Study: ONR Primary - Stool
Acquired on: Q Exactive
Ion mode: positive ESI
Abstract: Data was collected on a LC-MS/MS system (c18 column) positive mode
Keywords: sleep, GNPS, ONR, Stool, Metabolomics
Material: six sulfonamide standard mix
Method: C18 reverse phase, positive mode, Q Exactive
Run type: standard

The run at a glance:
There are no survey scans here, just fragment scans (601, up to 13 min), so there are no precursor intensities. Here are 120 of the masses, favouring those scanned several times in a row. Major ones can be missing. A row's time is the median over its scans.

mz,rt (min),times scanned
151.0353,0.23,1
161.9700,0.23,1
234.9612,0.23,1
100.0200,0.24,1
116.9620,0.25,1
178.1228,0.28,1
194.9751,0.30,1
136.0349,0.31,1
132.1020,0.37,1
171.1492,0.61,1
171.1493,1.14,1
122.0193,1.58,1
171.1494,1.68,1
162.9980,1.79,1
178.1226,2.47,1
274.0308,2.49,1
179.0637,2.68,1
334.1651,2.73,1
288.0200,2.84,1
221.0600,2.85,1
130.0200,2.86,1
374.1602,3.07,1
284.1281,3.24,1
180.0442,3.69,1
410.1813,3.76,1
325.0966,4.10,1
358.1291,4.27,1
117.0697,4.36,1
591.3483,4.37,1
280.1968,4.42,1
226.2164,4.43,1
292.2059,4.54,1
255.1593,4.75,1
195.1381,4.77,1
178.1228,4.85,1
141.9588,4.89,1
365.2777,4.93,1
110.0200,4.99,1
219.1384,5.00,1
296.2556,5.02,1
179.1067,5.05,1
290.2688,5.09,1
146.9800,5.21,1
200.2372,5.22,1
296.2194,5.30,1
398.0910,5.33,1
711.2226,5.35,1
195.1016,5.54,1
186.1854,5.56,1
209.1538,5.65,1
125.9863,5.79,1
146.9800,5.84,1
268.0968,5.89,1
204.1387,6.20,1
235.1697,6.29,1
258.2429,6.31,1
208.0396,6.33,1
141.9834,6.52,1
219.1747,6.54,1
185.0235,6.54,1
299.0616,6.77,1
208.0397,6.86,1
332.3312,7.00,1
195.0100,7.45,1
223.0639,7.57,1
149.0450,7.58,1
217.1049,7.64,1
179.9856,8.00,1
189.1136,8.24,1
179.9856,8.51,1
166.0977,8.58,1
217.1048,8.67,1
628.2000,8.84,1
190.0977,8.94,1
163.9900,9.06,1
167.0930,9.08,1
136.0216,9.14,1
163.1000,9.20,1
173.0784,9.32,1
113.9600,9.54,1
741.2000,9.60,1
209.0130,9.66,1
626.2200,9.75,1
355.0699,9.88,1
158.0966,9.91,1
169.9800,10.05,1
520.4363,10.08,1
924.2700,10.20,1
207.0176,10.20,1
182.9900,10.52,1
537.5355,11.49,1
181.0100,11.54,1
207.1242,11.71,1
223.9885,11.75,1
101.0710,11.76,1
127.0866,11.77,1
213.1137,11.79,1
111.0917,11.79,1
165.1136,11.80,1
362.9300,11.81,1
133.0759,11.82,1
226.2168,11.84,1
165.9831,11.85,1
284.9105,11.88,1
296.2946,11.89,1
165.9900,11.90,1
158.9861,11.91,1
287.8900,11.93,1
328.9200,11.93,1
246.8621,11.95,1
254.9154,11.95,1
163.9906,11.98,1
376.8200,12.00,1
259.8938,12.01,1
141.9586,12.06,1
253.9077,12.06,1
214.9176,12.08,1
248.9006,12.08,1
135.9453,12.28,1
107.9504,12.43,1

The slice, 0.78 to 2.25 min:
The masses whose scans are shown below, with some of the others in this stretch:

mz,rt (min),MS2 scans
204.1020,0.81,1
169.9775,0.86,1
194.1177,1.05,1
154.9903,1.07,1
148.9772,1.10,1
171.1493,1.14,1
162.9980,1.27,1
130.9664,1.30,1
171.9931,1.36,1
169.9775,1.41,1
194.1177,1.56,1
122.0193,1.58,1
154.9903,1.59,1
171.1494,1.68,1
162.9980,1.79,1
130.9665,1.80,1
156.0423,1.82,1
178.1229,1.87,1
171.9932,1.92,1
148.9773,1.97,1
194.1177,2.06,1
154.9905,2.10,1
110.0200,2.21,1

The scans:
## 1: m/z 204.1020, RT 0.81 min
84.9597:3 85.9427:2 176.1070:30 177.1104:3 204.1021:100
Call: C12H14NO2+; most likely C12H13NO2 as [M+H]+. No structure assigned.
Assigned peaks: 204.1021 = C12H14NO2+ (precursor); 176.1070 = C11H14NO+ (CO lost)

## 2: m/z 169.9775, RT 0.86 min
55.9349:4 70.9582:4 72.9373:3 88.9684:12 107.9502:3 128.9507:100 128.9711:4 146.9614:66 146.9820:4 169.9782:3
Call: Likely inorganic or metal-containing ion.

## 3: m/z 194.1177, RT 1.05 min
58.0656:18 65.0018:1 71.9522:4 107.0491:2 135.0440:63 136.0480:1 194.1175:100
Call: C11H16NO2+; most likely C11H16NO2 as [M]+. No structure assigned.
Chance of each structure for C11H16NO2 [M]+: (4-carboxyphenyl)methyl-trimethylazanium, C[N+](C)(C)Cc1ccc(C(=O)O)cc1: 0.50; (3-carboxyphenyl)methyl-trimethylazanium, C[N+](C)(C)Cc1cccc(C(=O)O)c1: 0.06; something else: 0.44
Assigned peaks: 194.1175 = C11H16NO2+ (precursor); 135.0440 = C8H7O2+ (C3H9N lost); 58.0656 = C3H8N+

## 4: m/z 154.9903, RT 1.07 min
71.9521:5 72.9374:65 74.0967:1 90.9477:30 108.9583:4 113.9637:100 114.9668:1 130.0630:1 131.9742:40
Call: Likely inorganic or metal-containing ion.

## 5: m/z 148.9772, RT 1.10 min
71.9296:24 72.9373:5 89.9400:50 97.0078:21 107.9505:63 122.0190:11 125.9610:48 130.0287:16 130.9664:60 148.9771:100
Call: Likely inorganic or metal-containing ion.

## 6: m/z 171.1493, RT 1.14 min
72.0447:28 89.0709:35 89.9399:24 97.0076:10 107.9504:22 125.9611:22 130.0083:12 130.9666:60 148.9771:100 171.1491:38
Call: Tentative composition C9H19N2O+. Some main peaks are unassigned, so the spectrum may be mixed.

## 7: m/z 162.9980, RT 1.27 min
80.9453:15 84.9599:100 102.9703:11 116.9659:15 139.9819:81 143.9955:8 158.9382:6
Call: Likely inorganic or metal-containing ion. This scan alone may not settle the call.

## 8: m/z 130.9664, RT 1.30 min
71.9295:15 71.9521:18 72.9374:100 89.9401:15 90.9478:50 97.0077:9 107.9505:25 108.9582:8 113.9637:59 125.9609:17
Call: Likely inorganic or metal-containing ion.

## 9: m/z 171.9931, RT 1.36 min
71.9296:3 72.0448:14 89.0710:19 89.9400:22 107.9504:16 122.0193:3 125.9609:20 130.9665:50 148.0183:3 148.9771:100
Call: Likely inorganic or metal-containing ion.

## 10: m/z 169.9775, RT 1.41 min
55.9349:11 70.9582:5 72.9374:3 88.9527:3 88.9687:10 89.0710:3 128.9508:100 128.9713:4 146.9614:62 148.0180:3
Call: Likely inorganic or metal-containing ion.

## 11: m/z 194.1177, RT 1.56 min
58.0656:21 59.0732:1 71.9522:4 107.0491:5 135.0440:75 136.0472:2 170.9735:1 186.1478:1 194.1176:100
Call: Tentatively (4-carboxyphenyl)methyl-trimethylazanium, C[N+](C)(C)Cc1ccc(C(=O)O)cc1 or a related isomer (C11H16NO2, [M]+).
Chance of each structure for C11H16NO2 [M]+: (4-carboxyphenyl)methyl-trimethylazanium, C[N+](C)(C)Cc1ccc(C(=O)O)cc1: 0.50; (3-carboxyphenyl)methyl-trimethylazanium, C[N+](C)(C)Cc1cccc(C(=O)O)c1: 0.06; something else: 0.44
Assigned peaks: 194.1176 = C11H16NO2+ (precursor); 135.0440 = C8H7O2+ (C3H9N lost); 107.0491 = C7H7O+ (C4H9NO lost); 58.0656 = C3H8N+

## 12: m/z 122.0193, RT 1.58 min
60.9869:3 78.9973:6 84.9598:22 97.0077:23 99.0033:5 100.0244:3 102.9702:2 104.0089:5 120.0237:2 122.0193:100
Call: Mass differences fit H2O to 104.0089. No confident formula. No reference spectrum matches.

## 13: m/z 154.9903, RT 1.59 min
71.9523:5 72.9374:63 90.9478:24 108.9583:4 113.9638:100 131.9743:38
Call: Likely inorganic or metal-containing ion.

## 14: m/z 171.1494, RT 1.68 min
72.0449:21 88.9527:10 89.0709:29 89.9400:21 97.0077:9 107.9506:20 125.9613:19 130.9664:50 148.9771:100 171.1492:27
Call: Tentative composition C9H19N2O+. Some main peaks are unassigned, so the spectrum may be mixed.

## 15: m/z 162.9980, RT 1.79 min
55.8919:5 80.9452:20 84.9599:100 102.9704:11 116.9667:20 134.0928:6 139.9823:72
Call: Likely inorganic or metal-containing ion.

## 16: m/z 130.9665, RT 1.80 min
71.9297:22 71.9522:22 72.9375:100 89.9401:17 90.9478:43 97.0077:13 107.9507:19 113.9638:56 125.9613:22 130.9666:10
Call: Likely inorganic or metal-containing ion.

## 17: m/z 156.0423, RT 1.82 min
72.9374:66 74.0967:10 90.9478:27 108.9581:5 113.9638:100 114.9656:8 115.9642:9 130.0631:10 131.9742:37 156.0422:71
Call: Tentative composition C8H7NNaO+. This ion alone may not settle the call. Some main peaks are unassigned, so the spectrum may be mixed.

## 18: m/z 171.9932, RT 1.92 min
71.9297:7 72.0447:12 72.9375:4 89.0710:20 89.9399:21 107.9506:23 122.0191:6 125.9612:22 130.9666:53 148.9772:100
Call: Likely inorganic or metal-containing ion.

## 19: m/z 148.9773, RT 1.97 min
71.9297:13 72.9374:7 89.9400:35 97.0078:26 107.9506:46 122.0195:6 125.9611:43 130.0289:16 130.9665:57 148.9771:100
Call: Likely inorganic or metal-containing ion.

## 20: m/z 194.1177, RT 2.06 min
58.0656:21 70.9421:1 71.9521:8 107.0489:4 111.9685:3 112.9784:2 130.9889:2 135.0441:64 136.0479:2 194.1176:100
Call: Tentatively (4-carboxyphenyl)methyl-trimethylazanium, C[N+](C)(C)Cc1ccc(C(=O)O)cc1 or a related isomer (C11H16NO2, [M]+).
Chance of each structure for C11H16NO2 [M]+: (4-carboxyphenyl)methyl-trimethylazanium, C[N+](C)(C)Cc1ccc(C(=O)O)cc1: 0.50; (3-carboxyphenyl)methyl-trimethylazanium, C[N+](C)(C)Cc1cccc(C(=O)O)c1: 0.06; something else: 0.44
Assigned peaks: 194.1176 = C11H16NO2+ (precursor); 135.0441 = C8H7O2+ (C3H9N lost); 107.0489 = C7H7O+ (C4H9NO lost); 58.0656 = C3H8N+

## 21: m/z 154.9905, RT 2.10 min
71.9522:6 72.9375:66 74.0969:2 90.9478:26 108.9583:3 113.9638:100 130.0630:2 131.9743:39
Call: Likely inorganic or metal-containing ion.

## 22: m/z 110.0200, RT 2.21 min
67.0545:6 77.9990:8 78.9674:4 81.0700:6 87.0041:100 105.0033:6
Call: Likely inorganic or metal-containing ion. This scan alone may not settle the call.

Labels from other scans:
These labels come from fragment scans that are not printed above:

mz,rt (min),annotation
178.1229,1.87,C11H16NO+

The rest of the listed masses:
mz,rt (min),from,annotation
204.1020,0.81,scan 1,probably C12H13NO2 [M+H]+
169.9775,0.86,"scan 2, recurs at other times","probably an inorganic or metal-containing ion (perhaps background, or a peak's tail)"
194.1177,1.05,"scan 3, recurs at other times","probably C11H16NO2 [M]+ (perhaps background, or a peak's tail)"
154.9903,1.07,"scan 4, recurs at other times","probably an inorganic or metal-containing ion (perhaps background, or a peak's tail)"
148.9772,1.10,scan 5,probably an inorganic or metal-containing ion
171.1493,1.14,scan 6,tentatively C9H19N2O+ (the spectrum may be mixed)
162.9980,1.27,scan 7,probably an inorganic or metal-containing ion
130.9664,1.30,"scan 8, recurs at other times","probably an inorganic or metal-containing ion (perhaps background, or a peak's tail)"
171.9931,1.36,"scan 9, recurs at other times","probably an inorganic or metal-containing ion (perhaps background, or a peak's tail)"
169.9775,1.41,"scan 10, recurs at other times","probably an inorganic or metal-containing ion (perhaps background, or a peak's tail)"
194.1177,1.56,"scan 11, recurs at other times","tentatively (4-carboxyphenyl)methyl-trimethylazanium or an isomer, C11H16NO2 [M]+, usually a lab contaminant (perhaps background, or a peak's tail)"
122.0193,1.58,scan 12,unlabelled
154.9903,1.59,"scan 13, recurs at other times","probably an inorganic or metal-containing ion (perhaps background, or a peak's tail)"
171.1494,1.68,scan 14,tentatively C9H19N2O+ (the spectrum may be mixed)
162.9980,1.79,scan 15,probably an inorganic or metal-containing ion
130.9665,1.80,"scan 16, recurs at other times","probably an inorganic or metal-containing ion (perhaps background, or a peak's tail)"
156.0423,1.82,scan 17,tentatively C8H7NNaO+ (the spectrum may be mixed)
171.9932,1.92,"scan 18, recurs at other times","probably an inorganic or metal-containing ion (perhaps background, or a peak's tail)"
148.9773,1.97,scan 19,probably an inorganic or metal-containing ion
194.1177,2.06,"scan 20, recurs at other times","tentatively (4-carboxyphenyl)methyl-trimethylazanium or an isomer, C11H16NO2 [M]+, usually a lab contaminant (perhaps background, or a peak's tail)"
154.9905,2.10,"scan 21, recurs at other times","probably an inorganic or metal-containing ion (perhaps background, or a peak's tail)"
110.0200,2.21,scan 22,probably an inorganic or metal-containing ion